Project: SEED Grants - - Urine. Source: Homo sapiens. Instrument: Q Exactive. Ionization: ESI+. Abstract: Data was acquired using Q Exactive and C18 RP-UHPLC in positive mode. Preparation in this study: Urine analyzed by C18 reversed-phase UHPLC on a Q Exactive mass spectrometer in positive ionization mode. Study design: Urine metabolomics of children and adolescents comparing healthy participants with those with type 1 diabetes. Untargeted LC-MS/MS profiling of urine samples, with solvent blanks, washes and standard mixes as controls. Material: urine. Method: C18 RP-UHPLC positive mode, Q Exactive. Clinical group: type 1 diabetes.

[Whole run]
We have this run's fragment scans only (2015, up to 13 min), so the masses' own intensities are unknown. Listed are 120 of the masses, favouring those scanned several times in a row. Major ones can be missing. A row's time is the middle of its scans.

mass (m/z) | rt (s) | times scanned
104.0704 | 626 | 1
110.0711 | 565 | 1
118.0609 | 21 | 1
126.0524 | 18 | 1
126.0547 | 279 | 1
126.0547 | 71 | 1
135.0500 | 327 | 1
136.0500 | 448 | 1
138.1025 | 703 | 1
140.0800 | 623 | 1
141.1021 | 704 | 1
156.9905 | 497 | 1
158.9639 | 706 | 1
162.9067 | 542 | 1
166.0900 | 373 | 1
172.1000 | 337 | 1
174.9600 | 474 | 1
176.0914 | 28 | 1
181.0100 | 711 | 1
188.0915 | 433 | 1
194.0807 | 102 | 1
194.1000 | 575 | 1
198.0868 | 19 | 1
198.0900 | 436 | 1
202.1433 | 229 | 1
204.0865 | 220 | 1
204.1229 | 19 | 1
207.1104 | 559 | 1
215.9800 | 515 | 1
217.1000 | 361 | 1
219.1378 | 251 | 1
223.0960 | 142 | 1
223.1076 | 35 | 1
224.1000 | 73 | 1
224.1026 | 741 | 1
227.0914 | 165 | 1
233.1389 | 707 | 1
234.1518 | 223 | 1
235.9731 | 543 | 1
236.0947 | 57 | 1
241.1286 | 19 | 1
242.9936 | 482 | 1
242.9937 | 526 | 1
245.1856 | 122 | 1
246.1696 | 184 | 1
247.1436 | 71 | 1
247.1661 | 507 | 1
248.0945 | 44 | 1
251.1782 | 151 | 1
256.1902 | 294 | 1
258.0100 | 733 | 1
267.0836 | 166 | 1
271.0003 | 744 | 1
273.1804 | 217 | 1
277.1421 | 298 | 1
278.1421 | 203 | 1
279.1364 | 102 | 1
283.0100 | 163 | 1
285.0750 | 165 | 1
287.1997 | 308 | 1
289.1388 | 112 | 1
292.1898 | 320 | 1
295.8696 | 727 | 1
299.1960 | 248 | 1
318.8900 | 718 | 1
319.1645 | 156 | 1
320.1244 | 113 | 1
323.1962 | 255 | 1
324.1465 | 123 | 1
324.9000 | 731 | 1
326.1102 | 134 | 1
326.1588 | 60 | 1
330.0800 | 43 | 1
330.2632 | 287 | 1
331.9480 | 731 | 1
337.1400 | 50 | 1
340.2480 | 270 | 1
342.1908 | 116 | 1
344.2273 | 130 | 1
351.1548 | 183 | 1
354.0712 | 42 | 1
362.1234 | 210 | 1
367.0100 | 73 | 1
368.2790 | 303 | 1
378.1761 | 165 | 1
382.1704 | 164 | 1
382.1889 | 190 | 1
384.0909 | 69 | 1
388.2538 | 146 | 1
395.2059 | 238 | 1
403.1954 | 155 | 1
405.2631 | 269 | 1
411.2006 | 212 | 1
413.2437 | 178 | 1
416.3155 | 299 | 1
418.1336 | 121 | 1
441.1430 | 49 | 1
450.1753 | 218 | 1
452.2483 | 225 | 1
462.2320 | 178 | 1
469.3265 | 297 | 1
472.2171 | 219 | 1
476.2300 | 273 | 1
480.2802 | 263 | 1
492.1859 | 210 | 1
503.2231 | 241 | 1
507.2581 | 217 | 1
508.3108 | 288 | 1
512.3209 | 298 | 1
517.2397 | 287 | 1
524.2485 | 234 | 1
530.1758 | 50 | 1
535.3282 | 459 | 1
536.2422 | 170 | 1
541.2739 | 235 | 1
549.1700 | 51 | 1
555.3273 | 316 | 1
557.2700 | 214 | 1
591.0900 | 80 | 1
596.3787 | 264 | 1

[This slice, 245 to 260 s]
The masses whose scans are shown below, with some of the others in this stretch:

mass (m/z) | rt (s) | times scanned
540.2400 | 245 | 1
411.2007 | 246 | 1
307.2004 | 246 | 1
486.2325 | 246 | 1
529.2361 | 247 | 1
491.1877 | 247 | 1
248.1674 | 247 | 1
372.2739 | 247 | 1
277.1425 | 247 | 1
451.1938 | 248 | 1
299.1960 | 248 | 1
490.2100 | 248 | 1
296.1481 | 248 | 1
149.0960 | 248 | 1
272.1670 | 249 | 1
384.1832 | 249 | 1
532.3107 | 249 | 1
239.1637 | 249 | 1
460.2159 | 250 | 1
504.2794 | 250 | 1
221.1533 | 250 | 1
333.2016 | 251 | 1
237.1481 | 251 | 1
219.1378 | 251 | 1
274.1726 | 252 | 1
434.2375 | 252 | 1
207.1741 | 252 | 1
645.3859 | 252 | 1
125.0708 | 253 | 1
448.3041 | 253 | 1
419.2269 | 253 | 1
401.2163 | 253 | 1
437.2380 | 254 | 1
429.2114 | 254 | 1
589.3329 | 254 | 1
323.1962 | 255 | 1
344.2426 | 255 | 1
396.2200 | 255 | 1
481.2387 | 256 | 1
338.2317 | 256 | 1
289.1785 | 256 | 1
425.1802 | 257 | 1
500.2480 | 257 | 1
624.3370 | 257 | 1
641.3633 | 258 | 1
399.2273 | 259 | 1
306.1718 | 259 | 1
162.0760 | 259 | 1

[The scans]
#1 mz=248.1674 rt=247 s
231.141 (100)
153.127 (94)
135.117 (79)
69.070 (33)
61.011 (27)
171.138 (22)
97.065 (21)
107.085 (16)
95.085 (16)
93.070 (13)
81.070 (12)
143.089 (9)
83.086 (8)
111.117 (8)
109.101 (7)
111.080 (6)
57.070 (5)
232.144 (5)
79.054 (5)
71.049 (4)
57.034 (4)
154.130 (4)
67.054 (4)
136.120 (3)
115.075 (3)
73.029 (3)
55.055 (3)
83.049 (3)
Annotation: The ion is C12H26NO2S+.
Peak formulas, by exact mass:
m/z 57.034 C3H5O+
m/z 57.070 C4H9+
m/z 61.011 C2H5S+
m/z 69.070 C5H9+
m/z 71.049 C4H7O+
m/z 79.054 C6H7+
m/z 81.070 C6H9+
m/z 83.086 C6H11+
m/z 93.070 C7H9+
m/z 95.085 C7H11+
m/z 97.065 C6H9O+
m/z 107.085 C8H11+
m/z 109.101 C8H13+
m/z 111.080 C7H11O+
m/z 111.117 C8H15+
m/z 135.117 C10H15+
m/z 143.089 C8H15S+
m/z 153.127 C10H17O+
m/z 171.138 C10H19O2+
m/z 231.141 C12H23O2S+

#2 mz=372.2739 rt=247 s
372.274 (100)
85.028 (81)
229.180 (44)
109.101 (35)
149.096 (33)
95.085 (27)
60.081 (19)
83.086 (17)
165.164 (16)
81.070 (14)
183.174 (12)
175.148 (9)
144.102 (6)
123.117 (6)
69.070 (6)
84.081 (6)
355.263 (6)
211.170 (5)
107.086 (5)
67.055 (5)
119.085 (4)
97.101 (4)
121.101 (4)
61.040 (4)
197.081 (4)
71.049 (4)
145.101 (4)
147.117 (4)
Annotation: Lipid: CAR 13:1;O (C20H37NO5, [M+H]+).
Peak formulas, by exact mass:
m/z 60.081 C3H10N+
m/z 67.055 C5H7+
m/z 69.070 C5H9+
m/z 71.049 C4H7O+
m/z 81.070 C6H9+
m/z 83.086 C6H11+
m/z 84.081 C5H10N+
m/z 85.028 C4H5O2+
m/z 95.085 C7H11+
m/z 97.101 C7H13+
m/z 107.086 C8H11+
m/z 109.101 C8H13+
m/z 119.085 C9H11+
m/z 121.101 C9H13+
m/z 123.117 C9H15+
m/z 144.102 C7H14NO2+
m/z 145.101 C11H13+
m/z 147.117 C11H15+
m/z 149.096 C10H13O+
m/z 165.164 C12H21+
m/z 175.148 C13H19+
m/z 183.174 C12H23O+
m/z 197.081 C10H13O4+
m/z 211.170 C13H23O2+
m/z 229.180 C13H25O3+
m/z 372.274 precursor

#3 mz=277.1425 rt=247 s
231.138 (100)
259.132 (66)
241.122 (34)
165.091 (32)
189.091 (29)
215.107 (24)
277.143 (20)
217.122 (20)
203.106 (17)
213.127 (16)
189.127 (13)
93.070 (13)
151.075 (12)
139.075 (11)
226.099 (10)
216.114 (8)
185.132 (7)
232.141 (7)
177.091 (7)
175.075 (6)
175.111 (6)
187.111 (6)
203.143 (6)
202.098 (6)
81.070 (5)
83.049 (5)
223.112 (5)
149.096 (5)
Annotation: C16H21O4+; most likely C16H20O4 as [M+H]+. No structure assigned.
Peak formulas, by exact mass:
m/z 81.070 C6H9+
m/z 83.049 C5H7O+
m/z 93.070 C7H9+
m/z 139.075 C8H11O2+
m/z 149.096 C10H13O+
m/z 151.075 C9H11O2+
m/z 165.091 C10H13O2+
m/z 175.075 C11H11O2+
m/z 175.111 C12H15O+
m/z 177.091 C11H13O2+
m/z 185.132 C14H17+
m/z 187.111 C13H15O+
m/z 189.091 C12H13O2+
m/z 189.127 C13H17O+
m/z 203.106 C13H15O2+
m/z 203.143 C14H19O+
m/z 213.127 C15H17O+
m/z 215.107 C14H15O2+
m/z 217.122 C14H17O2+
m/z 223.112 C16H15O+
m/z 231.138 C15H19O2+
m/z 241.122 C16H17O2+
m/z 259.132 C16H19O3+
m/z 277.143 precursor
Ranked candidates:
CC1=C(C)C(=O)C(CCC2(C)CCC(=O)O2)=C(C)C1=O as [M+H]+: 0.21
CC(=CCC1=C(C)C(=O)C(C)=C(C)C1=O)CCC(=O)O as [M+H]+: 0.16
Tocopheronic acid, CC1=C(C)C(=O)C(CCC(C)(O)CCC(=O)O)=C(C)C1=O as [M+H-H2O]+: 0.07
none of these: 0.56

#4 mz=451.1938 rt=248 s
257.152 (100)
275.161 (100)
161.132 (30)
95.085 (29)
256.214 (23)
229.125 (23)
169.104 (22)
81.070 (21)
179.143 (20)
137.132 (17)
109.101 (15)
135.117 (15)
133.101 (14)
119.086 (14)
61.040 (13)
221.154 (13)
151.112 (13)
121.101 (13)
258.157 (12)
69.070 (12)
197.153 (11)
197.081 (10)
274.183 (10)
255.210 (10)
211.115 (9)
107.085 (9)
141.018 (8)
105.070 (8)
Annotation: C21H32NaO9+; most likely C21H32O9 as [M+Na]+. No structure assigned.
Peak formulas, by exact mass:
m/z 69.070 C5H9+
m/z 81.070 C6H9+
m/z 95.085 C7H11+
m/z 105.070 C8H9+
m/z 107.085 C8H11+
m/z 109.101 C8H13+
m/z 119.086 C9H11+
m/z 121.101 C9H13+
m/z 133.101 C10H13+
m/z 135.117 C10H15+
m/z 137.132 C10H17+
m/z 141.018 C6H5O4+
m/z 151.112 C10H15O+
m/z 161.132 C12H17+
m/z 179.143 C12H19O+
m/z 197.081 C10H13O4+
m/z 197.153 C12H21O2+
m/z 221.154 C14H21O2+
m/z 255.210 C19H27+
m/z 257.152 C15H22NaO2+
m/z 275.161 C15H24NaO3+

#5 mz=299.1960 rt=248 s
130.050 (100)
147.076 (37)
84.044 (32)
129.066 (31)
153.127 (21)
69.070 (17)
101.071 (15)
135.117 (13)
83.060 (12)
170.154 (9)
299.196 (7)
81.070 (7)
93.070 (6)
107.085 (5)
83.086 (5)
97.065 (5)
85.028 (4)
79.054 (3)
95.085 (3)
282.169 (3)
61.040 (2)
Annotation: The ion is C15H27N2O4+. Likely class: Carboxylic acids and derivatives.
Peak formulas, by exact mass:
m/z 69.070 C5H9+
m/z 81.070 C6H9+
m/z 83.060 C4H7N2+
m/z 83.086 C6H11+
m/z 84.044 C4H6NO+
m/z 93.070 C7H9+
m/z 97.065 C6H9O+
m/z 101.071 C4H9N2O+
m/z 107.085 C8H11+
m/z 129.066 C5H9N2O2+
m/z 130.050 C5H8NO3+
m/z 135.117 C10H15+
m/z 147.076 C5H11N2O3+
m/z 153.127 C10H17O+
m/z 170.154 C10H20NO+
m/z 299.196 precursor

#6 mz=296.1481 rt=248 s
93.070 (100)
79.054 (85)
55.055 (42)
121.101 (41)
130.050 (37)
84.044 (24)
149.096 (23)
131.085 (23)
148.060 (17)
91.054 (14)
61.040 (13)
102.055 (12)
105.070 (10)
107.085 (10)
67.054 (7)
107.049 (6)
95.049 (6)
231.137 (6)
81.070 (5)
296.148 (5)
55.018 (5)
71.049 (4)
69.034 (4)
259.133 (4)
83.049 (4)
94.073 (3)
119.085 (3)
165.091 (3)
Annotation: C15H22NO5+; most likely C15H21NO5 as [M+H]+. No structure assigned. Likely class: Carboxylic acids and derivatives.
Peak formulas, by exact mass:
m/z 55.018 C3H3O+
m/z 55.055 C4H7+
m/z 67.054 C5H7+
m/z 69.034 C4H5O+
m/z 71.049 C4H7O+
m/z 79.054 C6H7+
m/z 81.070 C6H9+
m/z 84.044 C4H6NO+
m/z 91.054 C7H7+
m/z 93.070 C7H9+
m/z 95.049 C6H7O+
m/z 102.055 C4H8NO2+
m/z 105.070 C8H9+
m/z 107.049 C7H7O+
m/z 107.085 C8H11+
m/z 121.101 C9H13+
m/z 130.050 C5H8NO3+
m/z 131.085 C10H11+
m/z 148.060 C5H10NO4+
m/z 149.096 C10H13O+
m/z 296.148 precursor

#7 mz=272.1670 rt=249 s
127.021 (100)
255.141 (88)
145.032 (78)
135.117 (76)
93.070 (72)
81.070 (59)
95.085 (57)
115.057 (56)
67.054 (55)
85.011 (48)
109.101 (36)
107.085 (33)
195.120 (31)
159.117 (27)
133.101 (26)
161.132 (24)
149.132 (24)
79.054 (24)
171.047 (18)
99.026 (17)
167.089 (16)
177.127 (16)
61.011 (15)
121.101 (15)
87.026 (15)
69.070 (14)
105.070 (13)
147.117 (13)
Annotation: The ion is C14H26NO2S+.
Peak formulas, by exact mass:
m/z 61.011 C2H5S+
m/z 67.054 C5H7+
m/z 69.070 C5H9+
m/z 79.054 C6H7+
m/z 81.070 C6H9+
m/z 85.011 C4H5S+
m/z 87.026 C4H7S+
m/z 93.070 C7H9+
m/z 95.085 C7H11+
m/z 99.026 C5H7S+
m/z 105.070 C8H9+
m/z 107.085 C8H11+
m/z 109.101 C8H13+
m/z 115.057 C6H11S+
m/z 121.101 C9H13+
m/z 127.021 C6H7OS+
m/z 133.101 C10H13+
m/z 135.117 C10H15+
m/z 145.032 C6H9O2S+
m/z 147.117 C11H15+
m/z 149.132 C11H17+
m/z 159.117 C12H15+
m/z 161.132 C12H17+
m/z 167.089 C10H15S+
m/z 171.047 C8H11O2S+
m/z 177.127 C12H17O+
m/z 195.120 C12H19S+
m/z 255.141 C14H23O2S+

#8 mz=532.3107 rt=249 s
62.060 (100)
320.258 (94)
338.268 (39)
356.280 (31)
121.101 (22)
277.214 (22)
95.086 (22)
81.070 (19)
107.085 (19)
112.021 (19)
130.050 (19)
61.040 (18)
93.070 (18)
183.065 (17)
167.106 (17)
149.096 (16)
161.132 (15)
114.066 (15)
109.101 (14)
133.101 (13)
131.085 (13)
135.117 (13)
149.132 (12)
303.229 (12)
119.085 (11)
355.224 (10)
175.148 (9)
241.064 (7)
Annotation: The ion is C26H46NO10+.
Peak formulas, by exact mass:
m/z 62.060 C2H8NO+
m/z 81.070 C6H9+
m/z 93.070 C7H9+
m/z 95.086 C7H11+
m/z 107.085 C8H11+
m/z 109.101 C8H13+
m/z 119.085 C9H11+
m/z 121.101 C9H13+
m/z 130.050 C5H8NO3+
m/z 131.085 C10H11+
m/z 133.101 C10H13+
m/z 135.117 C10H15+
m/z 149.096 C10H13O+
m/z 149.132 C11H17+
m/z 161.132 C12H17+
m/z 167.106 C10H15O2+
m/z 175.148 C13H19+
m/z 183.065 C9H11O4+
m/z 320.258 C20H34NO2+
m/z 338.268 C20H36NO3+
m/z 356.280 C20H38NO4+

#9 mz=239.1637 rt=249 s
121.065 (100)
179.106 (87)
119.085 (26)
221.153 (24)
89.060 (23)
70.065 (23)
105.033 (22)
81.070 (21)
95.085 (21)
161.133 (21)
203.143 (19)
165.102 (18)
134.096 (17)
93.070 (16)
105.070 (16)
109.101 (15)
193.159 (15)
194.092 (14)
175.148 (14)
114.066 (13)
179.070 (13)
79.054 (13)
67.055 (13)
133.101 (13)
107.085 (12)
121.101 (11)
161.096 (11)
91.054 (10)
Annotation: Level 4: C14H23O3+.
Peak formulas, by exact mass:
m/z 67.055 C5H7+
m/z 79.054 C6H7+
m/z 81.070 C6H9+
m/z 91.054 C7H7+
m/z 93.070 C7H9+
m/z 95.085 C7H11+
m/z 105.033 C7H5O+
m/z 105.070 C8H9+
m/z 107.085 C8H11+
m/z 109.101 C8H13+
m/z 119.085 C9H11+
m/z 121.065 C8H9O+
m/z 121.101 C9H13+
m/z 133.101 C10H13+
m/z 161.096 C11H13O+
m/z 161.133 C12H17+
m/z 175.148 C13H19+
m/z 179.106 C11H15O2+
m/z 193.159 C13H21O+
m/z 203.143 C14H19O+
m/z 221.153 C14H21O2+

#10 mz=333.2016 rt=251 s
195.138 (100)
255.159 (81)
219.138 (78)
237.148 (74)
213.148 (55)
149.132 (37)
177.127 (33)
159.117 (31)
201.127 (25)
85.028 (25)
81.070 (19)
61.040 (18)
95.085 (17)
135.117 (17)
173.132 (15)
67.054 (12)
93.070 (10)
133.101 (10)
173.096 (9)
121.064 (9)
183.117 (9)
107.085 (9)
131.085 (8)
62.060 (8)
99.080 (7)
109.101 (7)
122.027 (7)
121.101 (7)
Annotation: Best formula C15H28N2O6 as [M+H]+; not identified further.
Peak formulas, by exact mass:
m/z 62.060 C2H8NO+
m/z 67.054 C5H7+
m/z 81.070 C6H9+
m/z 85.028 C4H5O2+
m/z 93.070 C7H9+
m/z 95.085 C7H11+
m/z 99.080 C6H11O+
m/z 107.085 C8H11+
m/z 109.101 C8H13+
m/z 121.064 C8H9O+
m/z 121.101 C9H13+
m/z 131.085 C10H11+
m/z 133.101 C10H13+
m/z 135.117 C10H15+
m/z 149.132 C11H17+
m/z 159.117 C12H15+
m/z 173.096 C12H13O+
m/z 173.132 C13H17+
m/z 177.127 C12H17O+
m/z 183.117 C14H15+
m/z 195.138 C12H19O2+
m/z 201.127 C14H17O+
m/z 213.148 C12H21O3+
m/z 219.138 C14H19O2+
m/z 237.148 C14H21O3+
m/z 255.159 C14H23O4+

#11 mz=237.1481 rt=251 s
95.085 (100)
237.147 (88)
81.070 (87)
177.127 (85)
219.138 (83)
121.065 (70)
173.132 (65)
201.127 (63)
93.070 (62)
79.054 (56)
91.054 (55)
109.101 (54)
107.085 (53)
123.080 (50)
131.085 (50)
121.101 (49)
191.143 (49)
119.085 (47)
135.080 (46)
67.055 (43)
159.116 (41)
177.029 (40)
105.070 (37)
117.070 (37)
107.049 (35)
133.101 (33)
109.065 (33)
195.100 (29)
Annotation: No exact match. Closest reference: FA 18:2;O3 ([M+H-2H2O]+ 293.2111), shifted by -56.0626 (-C4H8). That gives C14H21O3+. Treat the relationship as a lead only.
Peak formulas, by exact mass:
m/z 67.055 C5H7+
m/z 79.054 C6H7+
m/z 81.070 C6H9+
m/z 91.054 C7H7+
m/z 93.070 C7H9+
m/z 95.085 C7H11+
m/z 105.070 C8H9+
m/z 107.049 C7H7O+
m/z 107.085 C8H11+
m/z 109.065 C7H9O+
m/z 109.101 C8H13+
m/z 117.070 C9H9+
m/z 119.085 C9H11+
m/z 121.065 C8H9O+
m/z 121.101 C9H13+
m/z 123.080 C8H11O+
m/z 131.085 C10H11+
m/z 133.101 C10H13+
m/z 135.080 C9H11O+
m/z 159.116 C12H15+
m/z 173.132 C13H17+
m/z 191.143 C13H19O+
m/z 201.127 C14H17O+
m/z 219.138 C14H19O2+
m/z 237.147 precursor

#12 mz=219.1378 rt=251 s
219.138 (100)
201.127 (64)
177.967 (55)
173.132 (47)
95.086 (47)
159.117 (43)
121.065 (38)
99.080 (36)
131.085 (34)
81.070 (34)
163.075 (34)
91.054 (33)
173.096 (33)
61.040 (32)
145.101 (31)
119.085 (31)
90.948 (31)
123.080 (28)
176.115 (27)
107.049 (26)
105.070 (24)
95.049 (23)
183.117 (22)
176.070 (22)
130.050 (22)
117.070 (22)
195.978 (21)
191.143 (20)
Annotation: The ion is C14H19O2+. May be an in-source fragment.
Peak formulas, by exact mass:
m/z 81.070 C6H9+
m/z 91.054 C7H7+
m/z 95.049 C6H7O+
m/z 95.086 C7H11+
m/z 99.080 C6H11O+
m/z 105.070 C8H9+
m/z 107.049 C7H7O+
m/z 117.070 C9H9+
m/z 119.085 C9H11+
m/z 121.065 C8H9O+
m/z 123.080 C8H11O+
m/z 131.085 C10H11+
m/z 145.101 C11H13+
m/z 159.117 C12H15+
m/z 163.075 C10H11O2+
m/z 173.096 C12H13O+
m/z 173.132 C13H17+
m/z 183.117 C14H15+
m/z 191.143 C13H19O+
m/z 201.127 C14H17O+
m/z 219.138 precursor

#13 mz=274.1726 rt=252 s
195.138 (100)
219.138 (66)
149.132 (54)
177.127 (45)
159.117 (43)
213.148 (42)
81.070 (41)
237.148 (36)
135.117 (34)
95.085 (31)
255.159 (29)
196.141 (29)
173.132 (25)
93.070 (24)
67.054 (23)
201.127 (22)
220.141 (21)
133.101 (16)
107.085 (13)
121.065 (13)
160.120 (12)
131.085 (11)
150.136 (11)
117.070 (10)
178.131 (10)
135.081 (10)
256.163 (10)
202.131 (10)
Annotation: Fragments with one fitting formula: 67.054 C5H7+.

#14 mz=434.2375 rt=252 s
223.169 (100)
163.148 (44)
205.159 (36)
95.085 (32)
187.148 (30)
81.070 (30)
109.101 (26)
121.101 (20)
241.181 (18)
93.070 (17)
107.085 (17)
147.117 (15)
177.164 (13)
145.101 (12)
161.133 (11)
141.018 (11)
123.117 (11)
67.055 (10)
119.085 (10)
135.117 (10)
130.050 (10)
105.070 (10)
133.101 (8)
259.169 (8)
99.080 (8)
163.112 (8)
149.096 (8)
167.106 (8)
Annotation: C20H36NO9+; most likely C20H32O9 as [M+NH4]+. No structure assigned.
Peak formulas, by exact mass:
m/z 67.055 C5H7+
m/z 81.070 C6H9+
m/z 93.070 C7H9+
m/z 95.085 C7H11+
m/z 99.080 C6H11O+
m/z 105.070 C8H9+
m/z 107.085 C8H11+
m/z 109.101 C8H13+
m/z 119.085 C9H11+
m/z 121.101 C9H13+
m/z 123.117 C9H15+
m/z 133.101 C10H13+
m/z 135.117 C10H15+
m/z 141.018 C6H5O4+
m/z 145.101 C11H13+
m/z 147.117 C11H15+
m/z 149.096 C10H13O+
m/z 161.133 C12H17+
m/z 163.112 C11H15O+
m/z 163.148 C12H19+
m/z 167.106 C10H15O2+
m/z 177.164 C13H21+
m/z 187.148 C14H19+
m/z 205.159 C14H21O+
m/z 223.169 C14H23O2+
m/z 259.169 C17H23O2+

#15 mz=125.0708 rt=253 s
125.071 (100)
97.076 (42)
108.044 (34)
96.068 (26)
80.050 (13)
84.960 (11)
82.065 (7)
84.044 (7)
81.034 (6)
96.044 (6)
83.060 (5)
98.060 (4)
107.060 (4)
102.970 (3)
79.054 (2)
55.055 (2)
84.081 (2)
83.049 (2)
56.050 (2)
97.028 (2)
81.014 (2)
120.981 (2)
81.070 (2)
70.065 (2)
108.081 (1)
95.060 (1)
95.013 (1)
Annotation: C6H9N2O+; most likely C6H8N2O as [M+H]+. No structure assigned.
Peak formulas, by exact mass:
m/z 55.055 C4H7+
m/z 56.050 C3H6N+
m/z 80.050 C5H6N+
m/z 81.034 C5H5O+
m/z 82.065 C5H8N+
m/z 83.049 C5H7O+
m/z 83.060 C4H7N2+
m/z 84.044 C4H6NO+
m/z 96.044 C5H6NO+
m/z 97.076 C5H9N2+
m/z 98.060 C5H8NO+
m/z 107.060 C6H7N2+
m/z 108.044 C6H6NO+
m/z 125.071 precursor

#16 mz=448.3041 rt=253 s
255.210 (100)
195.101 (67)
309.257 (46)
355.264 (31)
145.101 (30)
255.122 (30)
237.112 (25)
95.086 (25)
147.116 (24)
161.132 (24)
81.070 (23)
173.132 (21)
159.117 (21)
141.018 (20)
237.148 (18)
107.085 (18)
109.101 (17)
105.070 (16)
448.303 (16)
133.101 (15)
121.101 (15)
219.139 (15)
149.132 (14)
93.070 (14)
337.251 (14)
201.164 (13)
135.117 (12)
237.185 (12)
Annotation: The ion is C26H42NO5+. Likely class: Steroids and steroid derivatives.
Peak formulas, by exact mass:
m/z 81.070 C6H9+
m/z 93.070 C7H9+
m/z 95.086 C7H11+
m/z 105.070 C8H9+
m/z 107.085 C8H11+
m/z 109.101 C8H13+
m/z 121.101 C9H13+
m/z 133.101 C10H13+
m/z 135.117 C10H15+
m/z 141.018 C6H5O4+
m/z 145.101 C11H13+
m/z 147.116 C11H15+
m/z 149.132 C11H17+
m/z 159.117 C12H15+
m/z 161.132 C12H17+
m/z 173.132 C13H17+
m/z 195.101 C11H15O3+
m/z 201.164 C15H21+
m/z 237.112 C13H17O4+
m/z 237.148 C14H21O3+
m/z 237.185 C15H25O2+
m/z 255.122 C13H19O5+
m/z 255.210 C19H27+
m/z 309.257 C23H33+
m/z 337.251 C24H33O+
m/z 355.264 C24H35O2+
m/z 448.303 precursor

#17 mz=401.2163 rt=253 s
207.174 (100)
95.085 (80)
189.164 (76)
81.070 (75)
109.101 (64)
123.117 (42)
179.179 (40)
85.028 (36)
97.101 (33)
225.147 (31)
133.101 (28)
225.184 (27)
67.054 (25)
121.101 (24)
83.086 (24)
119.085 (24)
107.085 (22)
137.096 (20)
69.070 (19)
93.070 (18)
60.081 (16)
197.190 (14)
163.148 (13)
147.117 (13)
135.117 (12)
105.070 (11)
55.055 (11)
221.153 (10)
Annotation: The ion is C20H33O8+.
Peak formulas, by exact mass:
m/z 55.055 C4H7+
m/z 67.054 C5H7+
m/z 69.070 C5H9+
m/z 81.070 C6H9+
m/z 83.086 C6H11+
m/z 85.028 C4H5O2+
m/z 93.070 C7H9+
m/z 95.085 C7H11+
m/z 97.101 C7H13+
m/z 105.070 C8H9+
m/z 107.085 C8H11+
m/z 109.101 C8H13+
m/z 119.085 C9H11+
m/z 121.101 C9H13+
m/z 123.117 C9H15+
m/z 133.101 C10H13+
m/z 135.117 C10H15+
m/z 137.096 C9H13O+
m/z 147.117 C11H15+
m/z 163.148 C12H19+
m/z 179.179 C13H23+
m/z 189.164 C14H21+
m/z 197.190 C13H25O+
m/z 207.174 C14H23O+
m/z 221.153 C14H21O2+
m/z 225.184 C14H25O2+

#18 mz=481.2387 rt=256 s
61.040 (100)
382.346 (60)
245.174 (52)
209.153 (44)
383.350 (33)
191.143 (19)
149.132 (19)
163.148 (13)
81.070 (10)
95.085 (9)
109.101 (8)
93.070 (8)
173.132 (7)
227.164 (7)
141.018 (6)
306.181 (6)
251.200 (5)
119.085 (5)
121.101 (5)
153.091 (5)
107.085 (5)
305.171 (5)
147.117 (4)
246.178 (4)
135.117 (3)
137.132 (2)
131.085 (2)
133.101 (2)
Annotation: Fragments with one fitting formula: 173.132 C13H17+, 163.148 C12H19+, 149.132 C11H17+, 141.018 C6H5O4+, 109.101 C8H13+, 95.085 C7H11+, 93.070 C7H9+, 81.070 C6H9+.

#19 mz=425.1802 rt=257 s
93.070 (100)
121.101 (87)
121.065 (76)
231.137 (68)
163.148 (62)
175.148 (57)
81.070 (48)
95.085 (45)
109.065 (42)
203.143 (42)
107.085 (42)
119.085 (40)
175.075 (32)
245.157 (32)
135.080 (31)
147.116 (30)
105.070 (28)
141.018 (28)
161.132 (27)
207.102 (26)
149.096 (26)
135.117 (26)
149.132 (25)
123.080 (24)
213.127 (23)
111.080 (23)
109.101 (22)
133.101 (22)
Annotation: Ion formula probably C21H29O9+.
Peak formulas, by exact mass:
m/z 81.070 C6H9+
m/z 93.070 C7H9+
m/z 95.085 C7H11+
m/z 105.070 C8H9+
m/z 107.085 C8H11+
m/z 109.065 C7H9O+
m/z 109.101 C8H13+
m/z 111.080 C7H11O+
m/z 119.085 C9H11+
m/z 121.065 C8H9O+
m/z 121.101 C9H13+
m/z 123.080 C8H11O+
m/z 133.101 C10H13+
m/z 135.080 C9H11O+
m/z 135.117 C10H15+
m/z 141.018 C6H5O4+
m/z 147.116 C11H15+
m/z 149.096 C10H13O+
m/z 149.132 C11H17+
m/z 161.132 C12H17+
m/z 163.148 C12H19+
m/z 175.075 C11H11O2+
m/z 175.148 C13H19+
m/z 203.143 C14H19O+
m/z 207.102 C12H15O3+
m/z 213.127 C15H17O+
m/z 231.137 C15H19O2+

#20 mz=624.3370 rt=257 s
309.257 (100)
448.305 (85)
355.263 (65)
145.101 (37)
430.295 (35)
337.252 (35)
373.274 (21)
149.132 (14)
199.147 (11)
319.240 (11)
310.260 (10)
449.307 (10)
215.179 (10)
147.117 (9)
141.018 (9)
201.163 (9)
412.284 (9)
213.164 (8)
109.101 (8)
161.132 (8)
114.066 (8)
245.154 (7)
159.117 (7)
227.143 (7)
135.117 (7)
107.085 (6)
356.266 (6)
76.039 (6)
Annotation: C32H50NO11+; most likely C32H49NO11 as [M+H]+. No structure assigned. Likely class: Steroids and steroid derivatives.
Peak formulas, by exact mass:
m/z 76.039 C2H6NO2+
m/z 107.085 C8H11+
m/z 109.101 C8H13+
m/z 135.117 C10H15+
m/z 141.018 C6H5O4+
m/z 145.101 C11H13+
m/z 147.117 C11H15+
m/z 149.132 C11H17+
m/z 159.117 C12H15+
m/z 161.132 C12H17+
m/z 199.147 C15H19+
m/z 201.163 C15H21+
m/z 213.164 C16H21+
m/z 215.179 C16H23+
m/z 227.143 C16H19O+
m/z 245.154 C16H21O2+
m/z 309.257 C23H33+
m/z 337.252 C24H33O+
m/z 355.263 C24H35O2+
m/z 373.274 C24H37O3+
m/z 412.284 C26H38NO3+
m/z 430.295 C26H40NO4+
m/z 448.305 C26H42NO5+

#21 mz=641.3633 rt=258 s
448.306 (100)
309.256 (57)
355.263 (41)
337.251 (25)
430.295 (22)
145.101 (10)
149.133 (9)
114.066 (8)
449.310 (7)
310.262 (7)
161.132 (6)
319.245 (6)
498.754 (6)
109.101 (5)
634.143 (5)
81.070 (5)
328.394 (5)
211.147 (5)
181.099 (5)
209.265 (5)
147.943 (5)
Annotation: Elutes with scan 20, and the two masses fit one molecule, C32H49NO11, as [M+H]+ there and [M+NH4]+ here. That would make the ion C32H53N2O11+.
Peak formulas, by exact mass:
m/z 81.070 C6H9+
m/z 109.101 C8H13+
m/z 145.101 C11H13+
m/z 149.133 C11H17+
m/z 161.132 C12H17+
m/z 337.251 C24H33O+
m/z 355.263 C24H35O2+
m/z 430.295 C26H40NO4+
m/z 448.306 C26H42NO5+
Ranked candidates for C32H49NO11 [M+NH4]+:
CC(CCC(=O)NCC(=O)O)C1CCC2C3CCC4CC(OC(=O)C(O)C(O)C(O)C(O)C=O)CCC4(C)C3CC(=O)C12C (in silico): 0.08
CC(CCC(=O)NCC(=O)O)C1CCC2C3CCC4CC(OC5OC(C(=O)O)C(O)C(O)C5O)CCC4(C)C3CC(=O)C12C (in silico): 0.06
none of these: 0.86

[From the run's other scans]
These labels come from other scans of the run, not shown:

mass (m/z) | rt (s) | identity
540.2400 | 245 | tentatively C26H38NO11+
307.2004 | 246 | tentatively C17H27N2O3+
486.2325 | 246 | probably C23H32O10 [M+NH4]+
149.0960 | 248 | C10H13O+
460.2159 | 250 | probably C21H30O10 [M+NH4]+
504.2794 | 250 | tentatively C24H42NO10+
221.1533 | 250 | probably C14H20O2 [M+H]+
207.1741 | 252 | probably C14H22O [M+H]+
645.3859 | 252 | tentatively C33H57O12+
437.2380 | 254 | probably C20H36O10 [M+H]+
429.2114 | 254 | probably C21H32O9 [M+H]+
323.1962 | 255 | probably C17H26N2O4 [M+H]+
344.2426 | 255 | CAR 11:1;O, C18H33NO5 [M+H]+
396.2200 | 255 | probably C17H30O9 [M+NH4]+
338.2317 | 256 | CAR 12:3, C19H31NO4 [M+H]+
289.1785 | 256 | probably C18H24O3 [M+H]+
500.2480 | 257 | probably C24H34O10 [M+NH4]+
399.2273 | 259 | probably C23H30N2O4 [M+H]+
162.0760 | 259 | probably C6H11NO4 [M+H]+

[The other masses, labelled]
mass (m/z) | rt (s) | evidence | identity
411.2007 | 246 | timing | probably [M+H-H2O]+ of the molecule that gives 451.1938 (C21H32O9)
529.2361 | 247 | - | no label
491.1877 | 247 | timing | probably [M+Na]+ of the molecule that gives 486.2325 (C23H32O10)
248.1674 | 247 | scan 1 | C12H26NO2S+
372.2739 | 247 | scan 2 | CAR 13:1;O, C20H37NO5 [M+H]+
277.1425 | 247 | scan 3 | probably C16H20O4 [M+H]+
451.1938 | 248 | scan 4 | probably C21H32O9 [M+Na]+
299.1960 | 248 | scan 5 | C15H27N2O4+
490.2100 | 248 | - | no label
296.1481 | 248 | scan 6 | probably C15H21NO5 [M+H]+
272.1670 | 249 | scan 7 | C14H26NO2S+
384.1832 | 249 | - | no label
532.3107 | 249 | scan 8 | C26H46NO10+
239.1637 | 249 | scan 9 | C14H23O3+
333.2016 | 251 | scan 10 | probably C15H28N2O6 [M+H]+
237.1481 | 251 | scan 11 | C14H21O3+
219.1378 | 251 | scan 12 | C14H19O2+
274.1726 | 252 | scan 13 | no label
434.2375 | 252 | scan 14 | probably C20H32O9 [M+NH4]+
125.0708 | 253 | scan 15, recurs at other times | probably C6H8N2O [M+H]+ (perhaps background, or a peak's tail)
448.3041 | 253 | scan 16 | C26H42NO5+
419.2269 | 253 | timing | probably [M+H-H2O]+ of the molecule that gives 437.2380 (C20H36O10)
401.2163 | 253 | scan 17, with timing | probably [M+H-2H2O]+ of the molecule that gives 437.2380 (C20H36O10)
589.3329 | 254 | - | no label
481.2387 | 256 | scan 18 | no label
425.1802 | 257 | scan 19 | tentatively C21H29O9+
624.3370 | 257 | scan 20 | probably C32H49NO11 [M+H]+
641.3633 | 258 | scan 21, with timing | probably [M+NH4]+ of the molecule that gives 624.3370 (C32H49NO11)
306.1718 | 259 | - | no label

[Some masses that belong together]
- At 246 s, 2 masses probably come from one molecule, C23H32O10: 486.2325 [M+NH4]+ and 491.1877 [M+Na]+.
- At 248 s, 2 masses probably come from one molecule, C21H32O9: 451.1938 [M+Na]+ and 411.2007 [M+H-H2O]+.
- At 254 s, 3 masses probably come from one molecule, C20H36O10: 437.2380 [M+H]+, 419.2269 [M+H-H2O]+ and 401.2163 [M+H-2H2O]+.
- At 257 s, 2 masses probably come from one molecule, C32H49NO11: 624.3370 [M+H]+ and 641.3633 [M+NH4]+.